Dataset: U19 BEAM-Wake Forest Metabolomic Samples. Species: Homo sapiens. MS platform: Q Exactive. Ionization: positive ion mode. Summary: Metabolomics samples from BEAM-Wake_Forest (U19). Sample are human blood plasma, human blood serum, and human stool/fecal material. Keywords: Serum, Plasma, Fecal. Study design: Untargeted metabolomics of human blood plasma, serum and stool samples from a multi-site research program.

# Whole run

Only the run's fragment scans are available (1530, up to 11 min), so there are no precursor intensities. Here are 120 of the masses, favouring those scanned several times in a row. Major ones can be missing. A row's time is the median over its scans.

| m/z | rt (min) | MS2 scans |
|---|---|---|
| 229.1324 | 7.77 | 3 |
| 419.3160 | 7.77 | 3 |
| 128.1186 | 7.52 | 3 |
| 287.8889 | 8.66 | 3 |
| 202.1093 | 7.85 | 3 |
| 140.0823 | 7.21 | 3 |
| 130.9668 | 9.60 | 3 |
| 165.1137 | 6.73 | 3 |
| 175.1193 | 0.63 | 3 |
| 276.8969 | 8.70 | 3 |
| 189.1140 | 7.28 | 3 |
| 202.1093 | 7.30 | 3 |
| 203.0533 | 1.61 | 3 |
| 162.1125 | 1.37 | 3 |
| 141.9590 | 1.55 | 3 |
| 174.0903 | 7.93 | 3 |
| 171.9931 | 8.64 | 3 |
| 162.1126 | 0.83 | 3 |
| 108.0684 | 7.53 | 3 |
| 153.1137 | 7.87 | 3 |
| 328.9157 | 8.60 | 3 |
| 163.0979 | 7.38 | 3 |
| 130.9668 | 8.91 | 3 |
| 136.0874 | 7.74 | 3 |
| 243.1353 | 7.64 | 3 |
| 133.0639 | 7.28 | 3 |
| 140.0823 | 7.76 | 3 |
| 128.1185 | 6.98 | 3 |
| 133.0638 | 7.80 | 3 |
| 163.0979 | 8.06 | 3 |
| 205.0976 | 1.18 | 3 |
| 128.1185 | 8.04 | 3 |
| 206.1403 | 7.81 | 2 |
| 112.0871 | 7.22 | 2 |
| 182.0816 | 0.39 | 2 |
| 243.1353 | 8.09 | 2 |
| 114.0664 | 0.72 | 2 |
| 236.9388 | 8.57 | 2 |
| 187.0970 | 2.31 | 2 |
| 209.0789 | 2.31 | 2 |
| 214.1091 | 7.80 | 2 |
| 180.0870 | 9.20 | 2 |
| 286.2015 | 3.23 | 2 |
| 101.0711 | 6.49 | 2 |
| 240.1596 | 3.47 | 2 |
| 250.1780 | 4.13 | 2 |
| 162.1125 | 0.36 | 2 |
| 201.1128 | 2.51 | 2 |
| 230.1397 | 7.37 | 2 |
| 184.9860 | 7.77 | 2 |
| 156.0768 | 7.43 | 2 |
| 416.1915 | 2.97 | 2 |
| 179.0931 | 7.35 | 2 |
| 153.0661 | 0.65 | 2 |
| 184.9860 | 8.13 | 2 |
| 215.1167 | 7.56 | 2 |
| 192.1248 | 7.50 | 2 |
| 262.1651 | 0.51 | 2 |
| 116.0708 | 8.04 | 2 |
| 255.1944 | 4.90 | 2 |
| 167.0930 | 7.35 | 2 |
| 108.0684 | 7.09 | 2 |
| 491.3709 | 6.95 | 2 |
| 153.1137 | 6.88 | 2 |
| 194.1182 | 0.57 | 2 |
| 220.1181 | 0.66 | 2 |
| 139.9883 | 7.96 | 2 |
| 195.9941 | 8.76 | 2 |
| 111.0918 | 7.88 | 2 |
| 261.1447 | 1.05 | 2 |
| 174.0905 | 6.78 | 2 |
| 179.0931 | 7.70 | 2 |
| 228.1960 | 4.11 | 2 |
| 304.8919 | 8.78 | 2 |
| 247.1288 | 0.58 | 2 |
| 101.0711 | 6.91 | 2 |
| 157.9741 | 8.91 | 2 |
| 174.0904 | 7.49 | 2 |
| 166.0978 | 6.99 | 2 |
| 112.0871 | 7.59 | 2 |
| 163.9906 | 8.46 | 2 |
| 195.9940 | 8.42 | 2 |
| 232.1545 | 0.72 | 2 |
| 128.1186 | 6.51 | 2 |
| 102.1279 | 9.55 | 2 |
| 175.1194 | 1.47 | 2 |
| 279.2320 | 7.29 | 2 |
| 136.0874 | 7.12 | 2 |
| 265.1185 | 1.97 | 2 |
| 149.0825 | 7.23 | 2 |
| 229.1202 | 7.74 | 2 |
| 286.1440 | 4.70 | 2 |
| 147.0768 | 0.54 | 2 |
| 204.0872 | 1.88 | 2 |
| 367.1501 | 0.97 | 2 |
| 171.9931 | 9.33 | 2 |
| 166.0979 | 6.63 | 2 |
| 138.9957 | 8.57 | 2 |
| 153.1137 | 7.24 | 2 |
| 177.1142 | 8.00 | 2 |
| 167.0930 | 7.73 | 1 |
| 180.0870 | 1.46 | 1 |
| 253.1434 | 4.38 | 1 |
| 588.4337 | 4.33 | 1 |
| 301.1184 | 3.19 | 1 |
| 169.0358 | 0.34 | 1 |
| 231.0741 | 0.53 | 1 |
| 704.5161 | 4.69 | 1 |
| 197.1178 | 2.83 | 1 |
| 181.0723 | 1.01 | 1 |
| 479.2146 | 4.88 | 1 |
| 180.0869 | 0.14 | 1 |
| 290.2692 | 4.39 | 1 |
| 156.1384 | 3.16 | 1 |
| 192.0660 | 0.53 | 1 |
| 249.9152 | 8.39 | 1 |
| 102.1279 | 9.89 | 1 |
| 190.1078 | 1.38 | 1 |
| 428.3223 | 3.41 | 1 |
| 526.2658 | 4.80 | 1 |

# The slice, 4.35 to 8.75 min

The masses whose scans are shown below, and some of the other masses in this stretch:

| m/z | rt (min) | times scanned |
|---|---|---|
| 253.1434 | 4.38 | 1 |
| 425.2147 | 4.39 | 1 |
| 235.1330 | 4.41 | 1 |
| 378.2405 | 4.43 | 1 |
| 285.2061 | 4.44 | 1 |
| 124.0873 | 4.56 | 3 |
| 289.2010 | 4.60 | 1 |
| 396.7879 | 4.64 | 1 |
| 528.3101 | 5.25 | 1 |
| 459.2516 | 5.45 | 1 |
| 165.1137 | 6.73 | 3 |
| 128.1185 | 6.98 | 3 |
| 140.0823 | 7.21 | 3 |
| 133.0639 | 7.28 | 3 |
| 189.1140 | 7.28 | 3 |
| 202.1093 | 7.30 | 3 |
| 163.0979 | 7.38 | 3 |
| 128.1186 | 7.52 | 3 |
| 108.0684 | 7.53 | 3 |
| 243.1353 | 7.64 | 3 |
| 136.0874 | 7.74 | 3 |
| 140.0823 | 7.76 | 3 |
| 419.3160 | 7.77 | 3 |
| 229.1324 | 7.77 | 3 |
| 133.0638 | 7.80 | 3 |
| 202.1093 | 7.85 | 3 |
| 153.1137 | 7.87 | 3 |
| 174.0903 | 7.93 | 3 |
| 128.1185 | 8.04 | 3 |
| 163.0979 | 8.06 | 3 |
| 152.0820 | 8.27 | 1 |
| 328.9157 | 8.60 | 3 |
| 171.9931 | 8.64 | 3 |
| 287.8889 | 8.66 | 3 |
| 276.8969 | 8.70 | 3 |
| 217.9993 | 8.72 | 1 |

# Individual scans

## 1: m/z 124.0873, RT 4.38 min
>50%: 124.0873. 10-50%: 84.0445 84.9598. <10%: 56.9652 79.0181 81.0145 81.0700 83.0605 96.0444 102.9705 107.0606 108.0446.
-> Ion formula probably C6H10N3+. The call may need more than this one scan.

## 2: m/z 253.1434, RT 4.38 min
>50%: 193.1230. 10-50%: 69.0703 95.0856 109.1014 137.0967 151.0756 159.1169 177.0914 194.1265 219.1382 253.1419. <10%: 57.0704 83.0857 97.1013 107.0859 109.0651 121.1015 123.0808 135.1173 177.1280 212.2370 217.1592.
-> Ion formula probably C14H21O4+. Estimated probability 0.70.
Assigned peaks: m/z 253.1419 C14H21O4+ precursor; m/z 193.1230 C12H17O2+; m/z 177.1280 C12H17O+; m/z 177.0914 C11H13O2+; m/z 159.1169 C12H15+; m/z 151.0756 C9H11O2+; m/z 137.0967 C9H13O+; m/z 135.1173 C10H15+; m/z 123.0808 C8H11O+; m/z 121.1015 C9H13+; m/z 109.1014 C8H13+; m/z 109.0651 C7H9O+; m/z 107.0859 C8H11+; m/z 97.1013 C7H13+; m/z 95.0856 C7H11+; m/z 83.0857 C6H11+; m/z 69.0703 C5H9+; m/z 57.0704 C4H9+

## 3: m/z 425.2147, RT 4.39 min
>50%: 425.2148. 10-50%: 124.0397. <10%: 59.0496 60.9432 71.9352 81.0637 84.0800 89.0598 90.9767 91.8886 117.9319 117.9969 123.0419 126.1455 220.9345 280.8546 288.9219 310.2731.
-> Small ions: 124.0397 C6H6NO2+, 89.0598 C4H9O2+, 59.0496 C3H7O+. Commonly read as 89.0598 (polyethylene glycol unit), though other structures fit.

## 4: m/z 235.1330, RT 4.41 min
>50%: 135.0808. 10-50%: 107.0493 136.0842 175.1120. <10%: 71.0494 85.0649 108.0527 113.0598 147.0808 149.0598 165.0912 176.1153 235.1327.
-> Likely formula C14H18O3 ([M+H]+, ion C14H19O3+). Estimated probability 0.83.
Assigned peaks: m/z 235.1327 C14H19O3+ precursor; m/z 175.1120 C12H15O+; m/z 165.0912 C10H13O2+; m/z 149.0598 C9H9O2+; m/z 147.0808 C10H11O+; m/z 135.0808 C9H11O+; m/z 113.0598 C6H9O2+; m/z 107.0493 C7H7O+; m/z 85.0649 C5H9O+; m/z 71.0494 C4H7O+

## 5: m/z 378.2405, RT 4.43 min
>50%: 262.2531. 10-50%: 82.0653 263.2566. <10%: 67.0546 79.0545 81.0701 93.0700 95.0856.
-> The ion is C18H37NO5P+. Some main peaks are unassigned, so the spectrum may be mixed.

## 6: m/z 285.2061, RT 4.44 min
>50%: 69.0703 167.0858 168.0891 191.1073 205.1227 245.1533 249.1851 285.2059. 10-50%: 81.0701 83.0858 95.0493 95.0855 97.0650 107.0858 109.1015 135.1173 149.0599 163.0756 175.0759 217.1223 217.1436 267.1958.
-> Ion formula probably C16H29O4+. Estimated probability 0.53.
Assigned peaks: m/z 285.2059 C16H29O4+ precursor; m/z 267.1958 C16H27O3+; m/z 249.1851 C16H25O2+; m/z 217.1436 C11H21O4+; m/z 205.1227 C13H17O2+; m/z 149.0599 C9H9O2+; m/z 135.1173 C10H15+; m/z 109.1015 C8H13+; m/z 107.0858 C8H11+; m/z 97.0650 C6H9O+; m/z 95.0855 C7H11+; m/z 95.0493 C6H7O+; m/z 83.0858 C6H11+; m/z 81.0701 C6H9+; m/z 69.0703 C5H9+

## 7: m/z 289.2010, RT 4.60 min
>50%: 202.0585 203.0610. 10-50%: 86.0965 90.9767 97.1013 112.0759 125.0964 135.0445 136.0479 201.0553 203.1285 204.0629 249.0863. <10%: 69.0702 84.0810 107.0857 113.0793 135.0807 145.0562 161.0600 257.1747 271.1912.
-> Small ions: 125.0964 C8H13O+, 112.0759 C6H10NO+, 97.1013 C7H13+, 86.0965 C5H12N+, 84.0810 C5H10N+, 69.0702 C5H9+. Commonly read as 86.0965 (leucine or isoleucine immonium), though other structures fit.

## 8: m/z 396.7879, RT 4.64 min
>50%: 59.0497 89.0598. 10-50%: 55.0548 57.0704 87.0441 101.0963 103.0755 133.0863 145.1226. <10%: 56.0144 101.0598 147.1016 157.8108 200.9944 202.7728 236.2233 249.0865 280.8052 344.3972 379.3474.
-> Small ions: 147.1016 C7H15O3+, 145.1226 C8H17O2+, 133.0863 C6H13O3+, 103.0755 C5H11O2+, 101.0963 C6H13O+, 101.0598 C5H9O2+, 89.0598 C4H9O2+, 87.0441 C4H7O2+, 59.0497 C3H7O+, 57.0704 C4H9+. Commonly read as 133.0863 (polyethylene glycol unit), 89.0598 (polyethylene glycol unit), though other structures fit.

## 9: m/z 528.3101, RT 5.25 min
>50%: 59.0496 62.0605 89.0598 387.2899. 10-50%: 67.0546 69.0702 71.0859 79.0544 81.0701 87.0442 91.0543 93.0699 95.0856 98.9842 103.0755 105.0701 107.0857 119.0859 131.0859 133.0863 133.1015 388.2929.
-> LPE 22:5, C27H46NO7P, [M+H]+; lysophosphatidylethanolamine by its class-specific fragments.
Assigned peaks: m/z 387.2899 C25H39O3+; m/z 133.1015 C10H13+; m/z 131.0859 C10H11+; m/z 119.0859 C9H11+; m/z 107.0857 C8H11+; m/z 105.0701 C8H9+; m/z 103.0755 C5H11O2+; m/z 98.9842 H4O4P+; m/z 95.0856 C7H11+; m/z 93.0699 C7H9+; m/z 91.0543 C7H7+; m/z 87.0442 C4H7O2+; m/z 81.0701 C6H9+; m/z 79.0544 C6H7+; m/z 71.0859 C5H11+; m/z 69.0702 C5H9+; m/z 67.0546 C5H7+; m/z 62.0605 C2H8NO+; m/z 59.0496 C3H7O+

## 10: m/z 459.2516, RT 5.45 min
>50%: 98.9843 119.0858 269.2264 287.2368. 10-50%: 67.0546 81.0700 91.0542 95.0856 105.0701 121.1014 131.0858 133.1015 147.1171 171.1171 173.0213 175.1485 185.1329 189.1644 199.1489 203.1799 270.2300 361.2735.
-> Tentatively the lipid LPA 20:4 (C23H39O7P, [M+H]+). Estimated probability 0.64.
Assigned peaks: m/z 361.2735 C23H37O3+; m/z 287.2368 C20H31O+; m/z 269.2264 C20H29+; m/z 203.1799 C15H23+; m/z 199.1489 C15H19+; m/z 189.1644 C14H21+; m/z 185.1329 C14H17+; m/z 175.1485 C13H19+; m/z 173.0213 C3H10O6P+; m/z 171.1171 C13H15+; m/z 147.1171 C11H15+; m/z 133.1015 C10H13+; m/z 131.0858 C10H11+; m/z 121.1014 C9H13+; m/z 119.0858 C9H11+; m/z 105.0701 C8H9+; m/z 98.9843 H4O4P+; m/z 95.0856 C7H11+; m/z 91.0542 C7H7+; m/z 81.0700 C6H9+; m/z 67.0546 C5H7+

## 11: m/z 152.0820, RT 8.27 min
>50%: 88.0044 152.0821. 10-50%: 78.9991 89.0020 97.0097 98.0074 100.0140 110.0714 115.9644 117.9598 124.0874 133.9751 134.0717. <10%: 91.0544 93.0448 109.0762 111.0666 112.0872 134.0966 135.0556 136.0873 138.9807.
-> The ion is C7H10N3O+.

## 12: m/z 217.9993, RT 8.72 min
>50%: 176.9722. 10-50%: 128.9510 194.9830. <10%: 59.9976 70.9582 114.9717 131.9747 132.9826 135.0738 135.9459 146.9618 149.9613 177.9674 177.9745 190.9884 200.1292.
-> Likely inorganic or metal-containing ion. Estimated probability 0.80.

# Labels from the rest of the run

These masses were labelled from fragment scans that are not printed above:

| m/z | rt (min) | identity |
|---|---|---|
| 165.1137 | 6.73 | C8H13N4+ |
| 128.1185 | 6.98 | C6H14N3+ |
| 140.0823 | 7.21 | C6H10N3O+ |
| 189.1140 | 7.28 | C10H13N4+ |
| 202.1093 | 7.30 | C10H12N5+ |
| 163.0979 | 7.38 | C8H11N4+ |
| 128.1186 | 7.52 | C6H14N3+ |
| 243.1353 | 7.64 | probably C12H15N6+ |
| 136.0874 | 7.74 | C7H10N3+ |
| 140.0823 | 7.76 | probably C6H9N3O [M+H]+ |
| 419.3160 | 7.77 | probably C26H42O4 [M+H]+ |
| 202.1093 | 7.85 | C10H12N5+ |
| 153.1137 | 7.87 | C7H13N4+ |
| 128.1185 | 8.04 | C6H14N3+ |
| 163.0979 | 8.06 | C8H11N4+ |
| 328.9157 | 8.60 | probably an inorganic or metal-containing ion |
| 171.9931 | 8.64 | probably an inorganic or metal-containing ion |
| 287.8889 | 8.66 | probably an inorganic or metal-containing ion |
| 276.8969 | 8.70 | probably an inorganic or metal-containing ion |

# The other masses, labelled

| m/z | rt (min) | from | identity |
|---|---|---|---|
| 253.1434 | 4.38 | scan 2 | tentatively C14H21O4+ |
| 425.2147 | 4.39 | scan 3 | unknown |
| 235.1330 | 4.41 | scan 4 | probably C14H18O3 [M+H]+ |
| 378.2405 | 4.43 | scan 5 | probably C18H37NO5P+ (the spectrum may be mixed) |
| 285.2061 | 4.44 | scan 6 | tentatively C16H29O4+ |
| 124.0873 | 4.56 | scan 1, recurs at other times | tentatively C6H10N3+ (perhaps background, or a peak's tail) |
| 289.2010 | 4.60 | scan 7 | unknown |
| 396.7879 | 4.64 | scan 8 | unknown |
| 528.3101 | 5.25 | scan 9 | LPE 22:5, C27H46NO7P [M+H]+ |
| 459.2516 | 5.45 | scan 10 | tentatively LPA 20:4, C23H39O7P [M+H]+ |
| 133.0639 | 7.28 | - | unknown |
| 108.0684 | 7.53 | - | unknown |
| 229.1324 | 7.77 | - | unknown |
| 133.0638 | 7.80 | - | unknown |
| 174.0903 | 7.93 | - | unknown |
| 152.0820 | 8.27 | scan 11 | probably C7H10N3O+ |
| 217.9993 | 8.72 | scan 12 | probably an inorganic or metal-containing ion |